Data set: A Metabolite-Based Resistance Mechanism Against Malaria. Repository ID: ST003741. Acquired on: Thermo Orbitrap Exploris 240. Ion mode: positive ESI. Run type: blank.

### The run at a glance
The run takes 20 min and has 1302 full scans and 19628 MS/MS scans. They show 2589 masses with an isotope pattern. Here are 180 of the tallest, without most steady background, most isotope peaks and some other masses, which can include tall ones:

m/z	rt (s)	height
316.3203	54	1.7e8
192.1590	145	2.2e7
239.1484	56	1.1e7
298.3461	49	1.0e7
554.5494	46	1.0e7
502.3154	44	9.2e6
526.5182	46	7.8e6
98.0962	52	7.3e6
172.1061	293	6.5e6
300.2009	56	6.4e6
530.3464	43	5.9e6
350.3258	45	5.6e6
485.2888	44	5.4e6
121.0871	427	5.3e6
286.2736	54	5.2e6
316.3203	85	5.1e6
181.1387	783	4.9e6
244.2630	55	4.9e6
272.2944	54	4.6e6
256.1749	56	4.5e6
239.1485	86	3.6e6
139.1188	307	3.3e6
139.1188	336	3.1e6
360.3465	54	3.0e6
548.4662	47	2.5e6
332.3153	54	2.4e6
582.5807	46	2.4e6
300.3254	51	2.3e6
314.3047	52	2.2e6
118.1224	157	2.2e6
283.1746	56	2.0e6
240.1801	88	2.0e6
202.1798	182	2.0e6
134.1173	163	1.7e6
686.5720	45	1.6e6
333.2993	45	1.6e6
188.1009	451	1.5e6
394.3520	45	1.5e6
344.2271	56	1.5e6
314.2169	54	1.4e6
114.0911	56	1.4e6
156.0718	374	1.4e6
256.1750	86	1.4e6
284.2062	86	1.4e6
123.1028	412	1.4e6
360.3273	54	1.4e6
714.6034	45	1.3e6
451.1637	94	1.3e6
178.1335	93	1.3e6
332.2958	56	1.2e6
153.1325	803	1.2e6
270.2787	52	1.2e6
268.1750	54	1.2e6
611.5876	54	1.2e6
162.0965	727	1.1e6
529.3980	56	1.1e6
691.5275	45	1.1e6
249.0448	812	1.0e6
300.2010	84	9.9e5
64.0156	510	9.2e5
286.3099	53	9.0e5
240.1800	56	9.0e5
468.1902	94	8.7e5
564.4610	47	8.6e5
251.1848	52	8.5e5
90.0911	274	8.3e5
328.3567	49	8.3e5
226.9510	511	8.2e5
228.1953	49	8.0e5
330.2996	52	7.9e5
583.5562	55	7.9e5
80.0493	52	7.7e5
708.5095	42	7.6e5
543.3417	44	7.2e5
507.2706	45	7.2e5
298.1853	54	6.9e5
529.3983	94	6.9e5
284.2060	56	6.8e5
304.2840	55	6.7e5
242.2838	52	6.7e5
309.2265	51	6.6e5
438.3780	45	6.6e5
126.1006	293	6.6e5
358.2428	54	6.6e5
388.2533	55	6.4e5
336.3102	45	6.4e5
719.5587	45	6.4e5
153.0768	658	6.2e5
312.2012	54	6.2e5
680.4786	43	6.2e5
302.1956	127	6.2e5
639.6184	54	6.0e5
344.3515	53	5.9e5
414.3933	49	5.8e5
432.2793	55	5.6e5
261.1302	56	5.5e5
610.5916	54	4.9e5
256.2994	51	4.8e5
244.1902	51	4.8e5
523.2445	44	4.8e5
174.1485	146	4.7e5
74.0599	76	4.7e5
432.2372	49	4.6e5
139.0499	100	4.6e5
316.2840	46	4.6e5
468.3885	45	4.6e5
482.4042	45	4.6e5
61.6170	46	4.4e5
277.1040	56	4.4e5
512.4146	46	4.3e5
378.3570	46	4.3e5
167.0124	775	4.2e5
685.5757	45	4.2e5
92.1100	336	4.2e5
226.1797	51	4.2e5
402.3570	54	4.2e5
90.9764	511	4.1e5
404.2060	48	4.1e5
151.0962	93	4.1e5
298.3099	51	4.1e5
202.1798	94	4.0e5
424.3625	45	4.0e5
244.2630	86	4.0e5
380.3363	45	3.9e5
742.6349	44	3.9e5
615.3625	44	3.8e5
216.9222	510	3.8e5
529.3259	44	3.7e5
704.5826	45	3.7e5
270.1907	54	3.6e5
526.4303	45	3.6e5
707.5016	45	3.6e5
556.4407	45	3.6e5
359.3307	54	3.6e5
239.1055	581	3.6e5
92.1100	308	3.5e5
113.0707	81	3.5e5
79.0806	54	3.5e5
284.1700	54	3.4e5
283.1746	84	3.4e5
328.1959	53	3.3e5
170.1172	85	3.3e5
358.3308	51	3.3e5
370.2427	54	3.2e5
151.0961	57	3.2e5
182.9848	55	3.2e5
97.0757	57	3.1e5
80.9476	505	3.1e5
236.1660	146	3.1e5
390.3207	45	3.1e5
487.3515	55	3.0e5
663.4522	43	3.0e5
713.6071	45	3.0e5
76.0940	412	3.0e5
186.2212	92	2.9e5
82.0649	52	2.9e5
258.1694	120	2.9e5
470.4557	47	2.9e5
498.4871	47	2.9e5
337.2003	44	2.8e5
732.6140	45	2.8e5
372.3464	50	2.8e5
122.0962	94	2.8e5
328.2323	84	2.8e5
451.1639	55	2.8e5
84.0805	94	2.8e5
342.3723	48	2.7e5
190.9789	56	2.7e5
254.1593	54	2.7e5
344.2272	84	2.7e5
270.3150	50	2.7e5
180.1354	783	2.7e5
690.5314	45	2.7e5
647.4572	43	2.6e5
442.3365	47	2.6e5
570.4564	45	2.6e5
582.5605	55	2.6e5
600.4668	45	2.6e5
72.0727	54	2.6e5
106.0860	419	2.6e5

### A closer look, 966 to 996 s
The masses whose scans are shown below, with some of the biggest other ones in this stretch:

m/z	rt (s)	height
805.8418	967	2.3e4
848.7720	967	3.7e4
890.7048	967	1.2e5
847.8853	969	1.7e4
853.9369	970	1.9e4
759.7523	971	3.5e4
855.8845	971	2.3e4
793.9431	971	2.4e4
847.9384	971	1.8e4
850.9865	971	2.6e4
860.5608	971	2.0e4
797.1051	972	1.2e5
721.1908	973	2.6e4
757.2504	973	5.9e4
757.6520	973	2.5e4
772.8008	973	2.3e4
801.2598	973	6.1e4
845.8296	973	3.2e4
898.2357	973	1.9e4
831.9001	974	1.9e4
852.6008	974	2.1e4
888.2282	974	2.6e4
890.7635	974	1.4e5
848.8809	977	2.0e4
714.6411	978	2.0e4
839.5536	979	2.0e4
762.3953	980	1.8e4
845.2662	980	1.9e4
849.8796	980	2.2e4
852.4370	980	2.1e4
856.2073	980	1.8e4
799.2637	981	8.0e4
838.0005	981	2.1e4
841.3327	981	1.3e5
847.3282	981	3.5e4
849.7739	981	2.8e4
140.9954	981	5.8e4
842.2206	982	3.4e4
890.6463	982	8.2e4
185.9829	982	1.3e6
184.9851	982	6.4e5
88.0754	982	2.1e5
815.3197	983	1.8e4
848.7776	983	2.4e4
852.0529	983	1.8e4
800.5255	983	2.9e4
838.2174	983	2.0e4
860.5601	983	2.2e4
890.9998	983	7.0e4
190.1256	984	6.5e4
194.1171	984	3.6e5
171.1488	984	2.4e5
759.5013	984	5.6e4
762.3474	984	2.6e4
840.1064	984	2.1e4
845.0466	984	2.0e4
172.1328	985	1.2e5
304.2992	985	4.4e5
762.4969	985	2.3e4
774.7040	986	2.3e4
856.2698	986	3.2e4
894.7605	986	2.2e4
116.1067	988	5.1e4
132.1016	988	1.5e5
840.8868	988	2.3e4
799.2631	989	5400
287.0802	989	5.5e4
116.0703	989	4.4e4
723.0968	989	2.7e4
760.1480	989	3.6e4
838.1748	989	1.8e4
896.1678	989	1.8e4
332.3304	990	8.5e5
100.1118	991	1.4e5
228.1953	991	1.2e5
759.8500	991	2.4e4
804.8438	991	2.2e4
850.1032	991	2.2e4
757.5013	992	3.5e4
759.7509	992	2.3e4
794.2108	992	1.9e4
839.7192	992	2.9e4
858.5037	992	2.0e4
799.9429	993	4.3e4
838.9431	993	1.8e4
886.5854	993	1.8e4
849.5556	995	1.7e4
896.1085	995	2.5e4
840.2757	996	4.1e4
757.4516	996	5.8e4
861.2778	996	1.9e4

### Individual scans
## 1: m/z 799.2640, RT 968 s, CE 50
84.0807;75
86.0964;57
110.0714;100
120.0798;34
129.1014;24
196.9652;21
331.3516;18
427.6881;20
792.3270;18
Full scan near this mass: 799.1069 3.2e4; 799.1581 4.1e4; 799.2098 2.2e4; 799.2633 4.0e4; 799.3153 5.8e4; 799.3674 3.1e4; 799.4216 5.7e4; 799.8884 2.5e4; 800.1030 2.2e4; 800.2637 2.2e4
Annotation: No annotation. The spectrum may be mixed.

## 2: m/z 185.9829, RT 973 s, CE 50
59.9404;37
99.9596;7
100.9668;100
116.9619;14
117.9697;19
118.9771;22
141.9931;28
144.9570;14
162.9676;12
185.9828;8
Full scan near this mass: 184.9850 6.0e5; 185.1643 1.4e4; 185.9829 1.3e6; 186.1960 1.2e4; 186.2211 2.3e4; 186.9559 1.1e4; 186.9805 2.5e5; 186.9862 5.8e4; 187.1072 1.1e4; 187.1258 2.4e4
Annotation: Reads as inorganic or metal-containing ion. Confidence 0.80.

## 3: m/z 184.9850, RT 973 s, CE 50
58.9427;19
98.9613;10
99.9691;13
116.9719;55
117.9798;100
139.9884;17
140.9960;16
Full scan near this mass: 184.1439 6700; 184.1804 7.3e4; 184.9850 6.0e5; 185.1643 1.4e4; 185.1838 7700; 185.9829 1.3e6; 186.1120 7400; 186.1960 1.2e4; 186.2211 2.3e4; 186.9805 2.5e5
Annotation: Reads as inorganic or metal-containing ion. Confidence 0.80.

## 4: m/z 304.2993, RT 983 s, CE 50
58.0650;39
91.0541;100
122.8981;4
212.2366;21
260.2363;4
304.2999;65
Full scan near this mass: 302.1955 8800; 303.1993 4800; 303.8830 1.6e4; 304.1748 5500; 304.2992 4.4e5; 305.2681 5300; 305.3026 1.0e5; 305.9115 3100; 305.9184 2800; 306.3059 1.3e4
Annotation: Composition C21H38N+; not identified further. Confidence 1.00.
Annotated peaks: 58.0650 C3H8N+ | 91.0541 C7H7+ | 212.2366 C14H30N+ loss of C7H8 | 304.2999 C21H38N+ precursor

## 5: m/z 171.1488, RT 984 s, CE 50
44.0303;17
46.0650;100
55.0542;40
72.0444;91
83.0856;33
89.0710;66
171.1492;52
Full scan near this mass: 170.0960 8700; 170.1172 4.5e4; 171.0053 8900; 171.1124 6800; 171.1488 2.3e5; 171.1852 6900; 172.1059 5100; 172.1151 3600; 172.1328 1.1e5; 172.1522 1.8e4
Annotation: [M+H]+ of C9H18N2O: 3-Cyclohexyl-1,1-dimethylurea, CN(C)C(=O)NC1CCCCC1. Confidence 0.92.
Annotated peaks: 46.0650 C2H8N+ | 55.0542 C4H7+ | 72.0444 C3H6NO+ loss of C6H13N | 83.0856 C6H11+ (piece *C1CCCCC1) | 89.0710 C3H9N2O+ loss of C6H10 | 171.1492 C9H19N2O+ precursor
Possible structures for C9H18N2O [M+H]+ (probability): 3-Cyclohexyl-1,1-dimethylurea, CN(C)C(=O)NC1CCCCC1 92% | none of these 8%

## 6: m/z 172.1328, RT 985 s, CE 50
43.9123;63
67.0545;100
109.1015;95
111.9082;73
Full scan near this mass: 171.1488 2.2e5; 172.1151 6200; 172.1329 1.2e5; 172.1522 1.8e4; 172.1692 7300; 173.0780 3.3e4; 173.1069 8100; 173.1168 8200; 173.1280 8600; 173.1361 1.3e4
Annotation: Composition C9H18NO2+; not identified further. Confidence 0.98.
Annotated peaks: 67.0545 C5H7+ | 109.1015 C8H13+ loss of CH5NO2

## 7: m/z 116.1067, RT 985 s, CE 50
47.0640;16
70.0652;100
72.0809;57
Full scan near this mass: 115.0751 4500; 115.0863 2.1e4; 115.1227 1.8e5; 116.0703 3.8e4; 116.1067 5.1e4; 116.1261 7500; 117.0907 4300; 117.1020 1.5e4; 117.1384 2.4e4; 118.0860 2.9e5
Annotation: Composition C6H14NO+; not identified further. Confidence 1.00.
Annotated peaks: 70.0652 C4H8N+ loss of C2H6O | 72.0809 C4H10N+ loss of C2H4O

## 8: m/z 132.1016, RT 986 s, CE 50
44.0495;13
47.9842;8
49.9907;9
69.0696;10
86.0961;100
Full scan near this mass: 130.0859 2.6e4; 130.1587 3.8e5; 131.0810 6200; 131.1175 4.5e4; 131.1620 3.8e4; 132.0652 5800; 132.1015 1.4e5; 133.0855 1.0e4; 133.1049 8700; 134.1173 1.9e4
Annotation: Likely formula C6H13NO2 ([M+H]+, ion C6H14NO2+). Confidence 0.75. Class: Carboxylic acids and derivatives.
Annotated peaks: 44.0495 C2H6N+ loss of C4H8O2 | 69.0696 C5H9+ loss of CH5NO2 | 86.0961 C5H12N+ loss of CH2O2
Possible structures for C6H13NO2 [M+H]+ (probability): Leucine, CC(C)CC(N)C(=O)O 26% | Isoleucine, CCC(C)C(N)C(=O)O 5% | none of these 69%

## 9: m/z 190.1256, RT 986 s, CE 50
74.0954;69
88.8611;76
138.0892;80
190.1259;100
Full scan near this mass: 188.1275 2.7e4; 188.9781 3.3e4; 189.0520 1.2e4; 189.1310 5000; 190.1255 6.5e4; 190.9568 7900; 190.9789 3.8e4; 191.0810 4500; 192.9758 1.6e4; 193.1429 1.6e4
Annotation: Composition C9H20NOS+; not identified further. A better scan would help confirm this.

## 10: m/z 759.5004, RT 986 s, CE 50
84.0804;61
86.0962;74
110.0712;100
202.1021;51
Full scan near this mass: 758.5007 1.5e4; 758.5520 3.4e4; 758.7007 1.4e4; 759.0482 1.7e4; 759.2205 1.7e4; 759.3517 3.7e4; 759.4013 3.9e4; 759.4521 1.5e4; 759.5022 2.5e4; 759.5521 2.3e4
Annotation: Ion formula probably C40H67N6O8+. Confidence 0.52. The spectrum may be mixed.
Annotated peaks: 84.0804 C5H10N+ | 86.0962 C5H12N+ | 110.0712 C5H8N3+

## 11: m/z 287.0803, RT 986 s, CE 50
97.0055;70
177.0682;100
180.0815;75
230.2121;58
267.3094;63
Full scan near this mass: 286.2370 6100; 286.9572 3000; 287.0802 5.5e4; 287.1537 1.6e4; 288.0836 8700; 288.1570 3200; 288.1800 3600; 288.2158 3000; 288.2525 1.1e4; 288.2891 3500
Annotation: Ion formula probably C9H21O6P2+. A better scan would help confirm this.

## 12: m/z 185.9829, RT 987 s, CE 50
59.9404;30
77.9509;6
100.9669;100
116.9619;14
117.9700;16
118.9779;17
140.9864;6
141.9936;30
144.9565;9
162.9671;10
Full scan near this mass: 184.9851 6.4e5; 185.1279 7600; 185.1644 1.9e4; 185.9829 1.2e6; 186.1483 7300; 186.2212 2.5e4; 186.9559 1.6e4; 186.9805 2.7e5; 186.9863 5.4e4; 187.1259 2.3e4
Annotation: Reads as inorganic or metal-containing ion. Confidence 0.80.

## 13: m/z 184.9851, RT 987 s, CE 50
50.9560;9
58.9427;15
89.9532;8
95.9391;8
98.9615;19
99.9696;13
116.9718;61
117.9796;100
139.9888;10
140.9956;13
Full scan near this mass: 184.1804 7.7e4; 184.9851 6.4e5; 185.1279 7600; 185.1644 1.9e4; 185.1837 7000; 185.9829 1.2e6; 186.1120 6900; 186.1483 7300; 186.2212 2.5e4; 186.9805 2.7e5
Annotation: Reads as inorganic or metal-containing ion. Confidence 0.80.

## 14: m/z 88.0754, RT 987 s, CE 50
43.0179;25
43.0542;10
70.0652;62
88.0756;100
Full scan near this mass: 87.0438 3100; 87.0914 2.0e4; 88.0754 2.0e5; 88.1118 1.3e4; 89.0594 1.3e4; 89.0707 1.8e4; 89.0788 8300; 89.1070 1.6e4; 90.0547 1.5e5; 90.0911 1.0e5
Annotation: Likely formula C4H9NO ([M+H]+, ion C4H10NO+). Confidence 0.93.
Annotated peaks: 43.0179 C2H3O+ loss of C2H7N | 43.0542 C3H7+ loss of CH3NO | 70.0652 C4H8N+ loss of H2O | 88.0756 C4H10NO+ precursor
Possible structures for C4H9NO [M+H]+ (probability): 3-aminobutan-2-one, CC(=O)C(C)N 19% | none of these 81%

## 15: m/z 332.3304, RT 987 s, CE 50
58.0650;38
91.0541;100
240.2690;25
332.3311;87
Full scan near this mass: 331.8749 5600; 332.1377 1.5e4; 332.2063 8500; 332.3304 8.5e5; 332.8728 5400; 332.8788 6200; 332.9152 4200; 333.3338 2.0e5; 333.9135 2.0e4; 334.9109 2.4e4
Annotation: [M]+ of C23H42N: Benzyl-dimethyl-tetradecylammonium, CCCCCCCCCCCCCC[N+](C)(C)Cc1ccccc1, or an isomer much like it. Confidence 0.97. Class: Benzene and substituted derivatives.
Annotated peaks: 58.0650 C3H8N+ | 91.0541 C7H7+ | 240.2690 C16H34N+ loss of C7H8 | 332.3311 C23H42N+ precursor

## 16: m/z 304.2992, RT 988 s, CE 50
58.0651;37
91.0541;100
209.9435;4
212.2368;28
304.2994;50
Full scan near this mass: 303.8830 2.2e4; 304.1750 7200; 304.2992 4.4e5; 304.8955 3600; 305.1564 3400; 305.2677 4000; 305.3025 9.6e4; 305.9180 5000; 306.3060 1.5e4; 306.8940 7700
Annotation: [M]+ of C21H38N: Benzododecinium, CCCCCCCCCCCC[N+](C)(C)Cc1ccccc1, or an isomer much like it. Confidence 0.97.
Annotated peaks: 58.0651 C3H8N+ | 91.0541 C7H7+ | 212.2368 C14H30N+ loss of C7H8 | 304.2994 C21H38N+ precursor

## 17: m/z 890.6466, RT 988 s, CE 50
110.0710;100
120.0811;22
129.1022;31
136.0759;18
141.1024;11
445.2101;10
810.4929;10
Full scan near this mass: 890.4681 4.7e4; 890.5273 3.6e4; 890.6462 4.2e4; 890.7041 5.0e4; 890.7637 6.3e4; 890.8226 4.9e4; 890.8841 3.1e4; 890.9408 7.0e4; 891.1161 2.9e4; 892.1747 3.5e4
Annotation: Unknown. The spectrum may be mixed.

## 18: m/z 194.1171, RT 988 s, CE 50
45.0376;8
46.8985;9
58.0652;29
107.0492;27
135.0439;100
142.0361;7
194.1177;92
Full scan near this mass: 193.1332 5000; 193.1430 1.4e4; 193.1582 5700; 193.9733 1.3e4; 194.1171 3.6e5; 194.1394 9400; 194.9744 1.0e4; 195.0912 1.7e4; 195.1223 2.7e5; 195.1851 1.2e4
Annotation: Mass differences fit C3H9N to 135.0439.

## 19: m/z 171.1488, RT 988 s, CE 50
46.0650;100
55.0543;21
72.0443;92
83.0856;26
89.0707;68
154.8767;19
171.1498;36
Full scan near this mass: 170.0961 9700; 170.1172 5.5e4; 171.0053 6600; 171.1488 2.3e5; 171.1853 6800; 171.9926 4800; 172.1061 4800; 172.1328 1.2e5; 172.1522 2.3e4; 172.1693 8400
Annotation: [M+H]+ of C9H18N2O: 3-Cyclohexyl-1,1-dimethylurea, CN(C)C(=O)NC1CCCCC1. Confidence 0.92.
Annotated peaks: 46.0650 C2H8N+ | 55.0543 C4H7+ | 72.0443 C3H6NO+ loss of C6H13N | 83.0856 C6H11+ (piece *C1CCCCC1) | 89.0707 C3H9N2O+ loss of C6H10 | 171.1498 C9H19N2O+ precursor
Possible structures for C9H18N2O [M+H]+ (probability): 3-Cyclohexyl-1,1-dimethylurea, CN(C)C(=O)NC1CCCCC1 92% | none of these 8%

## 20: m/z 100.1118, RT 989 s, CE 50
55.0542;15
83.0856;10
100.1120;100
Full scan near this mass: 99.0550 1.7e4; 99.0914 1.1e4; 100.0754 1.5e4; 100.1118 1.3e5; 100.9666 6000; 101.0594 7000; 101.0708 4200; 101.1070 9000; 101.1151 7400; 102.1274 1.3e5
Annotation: Composition C6H14N+; not identified further. Confidence 1.00.
Annotated peaks: 55.0542 C4H7+ loss of C2H7N | 83.0856 C6H11+ loss of NH3 | 100.1120 C6H14N+ precursor

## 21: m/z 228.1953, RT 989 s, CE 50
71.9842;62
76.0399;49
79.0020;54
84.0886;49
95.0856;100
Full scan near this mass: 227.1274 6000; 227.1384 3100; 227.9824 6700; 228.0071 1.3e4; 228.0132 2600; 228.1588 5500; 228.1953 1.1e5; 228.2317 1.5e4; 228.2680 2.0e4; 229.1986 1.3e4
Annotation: Composition C13H26NO2+; not identified further. Some main peaks are unassigned, so the spectrum may be mixed.

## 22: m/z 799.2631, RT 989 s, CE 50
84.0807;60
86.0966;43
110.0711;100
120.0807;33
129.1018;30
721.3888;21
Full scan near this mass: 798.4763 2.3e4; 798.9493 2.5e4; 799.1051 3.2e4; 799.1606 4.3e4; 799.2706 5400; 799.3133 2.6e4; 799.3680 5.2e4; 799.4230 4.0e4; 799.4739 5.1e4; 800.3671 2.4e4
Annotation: Not annotated. The spectrum may be mixed.

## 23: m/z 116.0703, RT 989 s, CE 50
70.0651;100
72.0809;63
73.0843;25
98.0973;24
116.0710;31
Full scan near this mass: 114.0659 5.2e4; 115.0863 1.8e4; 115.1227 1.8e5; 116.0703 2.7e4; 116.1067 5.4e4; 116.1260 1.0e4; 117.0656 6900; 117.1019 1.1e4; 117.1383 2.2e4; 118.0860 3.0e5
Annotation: [M+H]+ of C5H9NO2: Proline, O=C(O)C1CCCN1. Confidence 0.92. Class: Carboxylic acids and derivatives.
Annotated peaks: 70.0651 C4H8N+ pyrrolinium (proline/pyrrolidine immonium) | 72.0809 C4H10N+ loss of CO2 | 116.0710 C5H10NO2+ precursor
Possible structures for C5H9NO2 [M+H]+ (probability): Proline, O=C(O)C1CCCN1 92% | none of these 8%

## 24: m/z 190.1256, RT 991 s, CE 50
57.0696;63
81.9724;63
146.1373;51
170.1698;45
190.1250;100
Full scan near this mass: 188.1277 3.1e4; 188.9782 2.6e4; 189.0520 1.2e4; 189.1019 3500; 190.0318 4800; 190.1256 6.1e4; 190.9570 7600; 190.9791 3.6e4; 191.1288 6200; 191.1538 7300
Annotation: Ion formula probably C9H20NOS+.

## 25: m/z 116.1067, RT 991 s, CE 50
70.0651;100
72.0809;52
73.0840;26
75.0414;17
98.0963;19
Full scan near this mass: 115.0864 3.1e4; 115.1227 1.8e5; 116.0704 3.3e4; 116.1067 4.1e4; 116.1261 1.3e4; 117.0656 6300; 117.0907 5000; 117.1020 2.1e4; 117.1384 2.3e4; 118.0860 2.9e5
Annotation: Composition C6H14NO+; not identified further. Confidence 1.00.
Annotated peaks: 70.0651 C4H8N+ loss of C2H6O | 72.0809 C4H10N+ loss of C2H4O | 98.0963 C6H12N+ loss of H2O

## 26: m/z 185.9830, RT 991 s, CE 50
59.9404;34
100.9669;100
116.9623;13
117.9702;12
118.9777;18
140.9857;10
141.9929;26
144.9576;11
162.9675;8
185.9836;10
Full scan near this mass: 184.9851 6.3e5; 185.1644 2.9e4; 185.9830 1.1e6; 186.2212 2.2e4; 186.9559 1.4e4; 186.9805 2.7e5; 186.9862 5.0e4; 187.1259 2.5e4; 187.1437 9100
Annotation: Reads as inorganic or metal-containing ion. Confidence 0.80.

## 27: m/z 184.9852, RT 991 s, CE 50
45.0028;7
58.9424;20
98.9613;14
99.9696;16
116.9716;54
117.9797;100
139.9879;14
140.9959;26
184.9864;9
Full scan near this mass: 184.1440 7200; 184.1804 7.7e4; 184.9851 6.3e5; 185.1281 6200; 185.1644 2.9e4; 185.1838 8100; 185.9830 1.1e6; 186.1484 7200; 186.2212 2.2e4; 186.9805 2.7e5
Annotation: Reads as inorganic or metal-containing ion. Confidence 0.80.

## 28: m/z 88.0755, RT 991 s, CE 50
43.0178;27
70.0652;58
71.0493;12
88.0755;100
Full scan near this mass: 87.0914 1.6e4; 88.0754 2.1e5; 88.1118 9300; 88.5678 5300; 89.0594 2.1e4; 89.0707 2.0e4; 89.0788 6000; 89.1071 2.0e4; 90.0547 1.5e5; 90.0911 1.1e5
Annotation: Likely formula C4H9NO ([M+H]+, ion C4H10NO+). Confidence 0.95.
Annotated peaks: 43.0178 C2H3O+ loss of C2H7N | 70.0652 C4H8N+ loss of H2O | 71.0493 C4H7O+ loss of NH3 | 88.0755 C4H10NO+ precursor
Possible structures for C4H9NO [M+H]+ (probability): 3-aminobutan-2-one, CC(=O)C(C)N 23% | 4-iminobutan-2-ol, CC(O)CC=N 3% | none of these 74%

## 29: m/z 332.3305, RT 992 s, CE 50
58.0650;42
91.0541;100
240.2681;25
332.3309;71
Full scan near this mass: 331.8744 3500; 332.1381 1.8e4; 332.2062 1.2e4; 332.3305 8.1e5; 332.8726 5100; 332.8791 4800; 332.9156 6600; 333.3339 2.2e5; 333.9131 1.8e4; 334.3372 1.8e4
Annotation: Composition C23H42N+; not identified further. Confidence 1.00.
Annotated peaks: 58.0650 C3H8N+ | 91.0541 C7H7+ | 240.2681 C16H34N+ loss of C7H8 | 332.3309 C23H42N+ precursor

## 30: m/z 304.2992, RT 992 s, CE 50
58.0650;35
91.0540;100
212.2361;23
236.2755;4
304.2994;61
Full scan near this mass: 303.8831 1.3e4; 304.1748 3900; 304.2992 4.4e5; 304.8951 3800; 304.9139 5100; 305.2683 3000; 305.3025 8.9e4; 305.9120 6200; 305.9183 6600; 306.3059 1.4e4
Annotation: [M]+ of C21H38N: Benzododecinium, CCCCCCCCCCCC[N+](C)(C)Cc1ccccc1, or an isomer much like it. Confidence 0.97.
Annotated peaks: 58.0650 C3H8N+ | 91.0540 C7H7+ | 212.2361 C14H30N+ loss of C7H8 | 304.2994 C21H38N+ precursor

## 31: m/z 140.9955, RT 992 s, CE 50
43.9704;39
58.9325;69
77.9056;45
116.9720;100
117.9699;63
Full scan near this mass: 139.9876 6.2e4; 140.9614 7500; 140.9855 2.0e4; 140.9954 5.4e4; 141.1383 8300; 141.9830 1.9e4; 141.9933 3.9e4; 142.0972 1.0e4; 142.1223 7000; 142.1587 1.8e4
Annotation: Reads as inorganic or metal-containing ion. Confidence 0.65.

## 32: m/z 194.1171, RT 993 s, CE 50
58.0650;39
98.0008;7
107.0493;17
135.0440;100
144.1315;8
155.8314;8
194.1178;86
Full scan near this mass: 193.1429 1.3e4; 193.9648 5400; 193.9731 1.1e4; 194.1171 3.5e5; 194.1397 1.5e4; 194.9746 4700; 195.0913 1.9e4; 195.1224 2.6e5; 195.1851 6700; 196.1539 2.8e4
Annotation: Mass differences fit C3H9N to 135.0440.

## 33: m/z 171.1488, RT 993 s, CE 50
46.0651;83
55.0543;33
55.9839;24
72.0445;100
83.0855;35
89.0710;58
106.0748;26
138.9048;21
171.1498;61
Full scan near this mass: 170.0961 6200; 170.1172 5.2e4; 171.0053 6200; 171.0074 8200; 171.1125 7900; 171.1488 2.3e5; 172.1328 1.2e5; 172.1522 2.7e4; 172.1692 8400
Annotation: [M+H]+ of C9H18N2O: 3-Cyclohexyl-1,1-dimethylurea, CN(C)C(=O)NC1CCCCC1. Confidence 0.91.
Annotated peaks: 46.0651 C2H8N+ | 55.0543 C4H7+ | 72.0445 C3H6NO+ loss of C6H13N | 83.0855 C6H11+ (piece *C1CCCCC1) | 89.0710 C3H9N2O+ loss of C6H10 | 171.1498 C9H19N2O+ precursor
Possible structures for C9H18N2O [M+H]+ (probability): 3-Cyclohexyl-1,1-dimethylurea, CN(C)C(=O)NC1CCCCC1 91% | none of these 9%

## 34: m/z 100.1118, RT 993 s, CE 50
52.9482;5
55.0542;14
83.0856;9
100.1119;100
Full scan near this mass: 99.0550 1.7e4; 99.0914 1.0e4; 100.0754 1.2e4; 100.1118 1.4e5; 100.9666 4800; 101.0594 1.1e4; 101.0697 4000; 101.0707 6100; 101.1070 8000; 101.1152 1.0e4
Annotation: Composition C6H14N+; not identified further. Confidence 1.00.
Annotated peaks: 55.0542 C4H7+ loss of C2H7N | 83.0856 C6H11+ loss of NH3 | 100.1119 C6H14N+ precursor

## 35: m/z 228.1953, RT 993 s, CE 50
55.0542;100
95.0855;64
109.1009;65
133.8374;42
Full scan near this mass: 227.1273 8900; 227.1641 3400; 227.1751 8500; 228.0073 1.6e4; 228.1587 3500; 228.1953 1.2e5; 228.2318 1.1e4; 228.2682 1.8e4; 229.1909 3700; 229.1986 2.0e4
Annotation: Composition C13H26NO2+; not identified further. Confidence 0.99.
Annotated peaks: 55.0542 C4H7+ | 95.0855 C7H11+ | 109.1009 C8H13+

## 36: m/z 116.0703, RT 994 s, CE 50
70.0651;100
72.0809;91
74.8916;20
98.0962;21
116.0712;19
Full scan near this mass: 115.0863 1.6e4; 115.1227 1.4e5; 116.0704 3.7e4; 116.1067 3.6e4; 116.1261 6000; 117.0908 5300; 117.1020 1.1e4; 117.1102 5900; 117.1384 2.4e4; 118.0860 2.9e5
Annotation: Likely formula C5H9NO2 ([M+H]+, ion C5H10NO2+). Confidence 0.78. The spectrum may be mixed.
Annotated peaks: 70.0651 C4H8N+ loss of CH2O2 | 72.0809 C4H10N+ loss of CO2 | 116.0712 C5H10NO2+ precursor

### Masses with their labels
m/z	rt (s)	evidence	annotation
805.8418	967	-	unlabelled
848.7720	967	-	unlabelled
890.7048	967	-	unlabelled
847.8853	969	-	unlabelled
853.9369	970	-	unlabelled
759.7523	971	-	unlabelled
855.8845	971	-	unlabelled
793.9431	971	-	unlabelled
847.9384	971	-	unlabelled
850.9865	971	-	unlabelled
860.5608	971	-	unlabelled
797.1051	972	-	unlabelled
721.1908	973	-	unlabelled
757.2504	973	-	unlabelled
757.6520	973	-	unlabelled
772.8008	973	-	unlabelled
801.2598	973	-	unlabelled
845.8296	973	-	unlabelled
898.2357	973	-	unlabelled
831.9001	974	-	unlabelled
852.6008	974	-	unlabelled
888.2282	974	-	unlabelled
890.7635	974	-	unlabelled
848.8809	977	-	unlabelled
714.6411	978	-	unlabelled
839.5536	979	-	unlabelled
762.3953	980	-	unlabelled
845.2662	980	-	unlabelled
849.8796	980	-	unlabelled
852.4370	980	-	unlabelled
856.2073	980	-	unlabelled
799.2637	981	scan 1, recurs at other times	unlabelled (perhaps background, or a peak's tail)
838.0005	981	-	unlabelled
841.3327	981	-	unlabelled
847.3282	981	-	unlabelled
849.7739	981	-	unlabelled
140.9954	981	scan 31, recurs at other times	probably an inorganic or metal-containing ion (perhaps background, or a peak's tail)
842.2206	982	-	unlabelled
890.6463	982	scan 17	unlabelled
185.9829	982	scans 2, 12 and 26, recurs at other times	probably an inorganic or metal-containing ion (perhaps background, or a peak's tail)
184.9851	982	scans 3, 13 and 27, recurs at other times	probably an inorganic or metal-containing ion (perhaps background, or a peak's tail)
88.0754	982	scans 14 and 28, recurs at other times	probably C4H9NO [M+H]+ (perhaps background, or a peak's tail)
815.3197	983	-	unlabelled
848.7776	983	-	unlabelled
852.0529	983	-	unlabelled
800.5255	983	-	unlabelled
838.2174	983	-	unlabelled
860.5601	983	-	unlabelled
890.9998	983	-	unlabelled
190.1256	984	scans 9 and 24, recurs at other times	probably C9H20NOS+ (perhaps background, or a peak's tail)
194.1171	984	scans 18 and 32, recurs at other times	unlabelled (perhaps background, or a peak's tail)
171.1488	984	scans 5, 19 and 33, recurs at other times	3-Cyclohexyl-1,1-dimethylurea, C9H18N2O [M+H]+ (perhaps background, or a peak's tail)
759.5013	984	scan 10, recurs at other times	tentatively C40H67N6O8+ (the spectrum may be mixed) (perhaps background, or a peak's tail)
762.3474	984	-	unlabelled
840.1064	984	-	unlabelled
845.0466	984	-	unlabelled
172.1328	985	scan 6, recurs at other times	C9H18NO2+ (perhaps background, or a peak's tail)
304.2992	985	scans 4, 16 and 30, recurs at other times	Benzododecinium or an isomer, C21H38N [M]+, usually a lab contaminant (perhaps background, or a peak's tail)
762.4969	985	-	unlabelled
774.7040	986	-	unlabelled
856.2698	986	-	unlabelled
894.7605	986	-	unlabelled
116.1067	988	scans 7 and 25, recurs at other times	C6H14NO+ (perhaps background, or a peak's tail)
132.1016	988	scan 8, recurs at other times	probably C6H13NO2 [M+H]+ (perhaps background, or a peak's tail)
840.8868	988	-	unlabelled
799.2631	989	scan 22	unlabelled
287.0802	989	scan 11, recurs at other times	tentatively C9H21O6P2+ (perhaps background, or a peak's tail)
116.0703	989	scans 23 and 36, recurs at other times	Proline, C5H9NO2 [M+H]+ (perhaps background, or a peak's tail)
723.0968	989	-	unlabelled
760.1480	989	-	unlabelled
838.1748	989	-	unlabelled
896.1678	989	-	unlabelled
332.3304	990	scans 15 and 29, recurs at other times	Benzyl-dimethyl-tetradecylammonium or an isomer, C23H42N [M]+, usually a lab contaminant (perhaps background, or a peak's tail)
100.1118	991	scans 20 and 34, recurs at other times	C6H14N+ (perhaps background, or a peak's tail)
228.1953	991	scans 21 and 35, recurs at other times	probably C13H26NO2+ (the spectrum may be mixed) (perhaps background, or a peak's tail)
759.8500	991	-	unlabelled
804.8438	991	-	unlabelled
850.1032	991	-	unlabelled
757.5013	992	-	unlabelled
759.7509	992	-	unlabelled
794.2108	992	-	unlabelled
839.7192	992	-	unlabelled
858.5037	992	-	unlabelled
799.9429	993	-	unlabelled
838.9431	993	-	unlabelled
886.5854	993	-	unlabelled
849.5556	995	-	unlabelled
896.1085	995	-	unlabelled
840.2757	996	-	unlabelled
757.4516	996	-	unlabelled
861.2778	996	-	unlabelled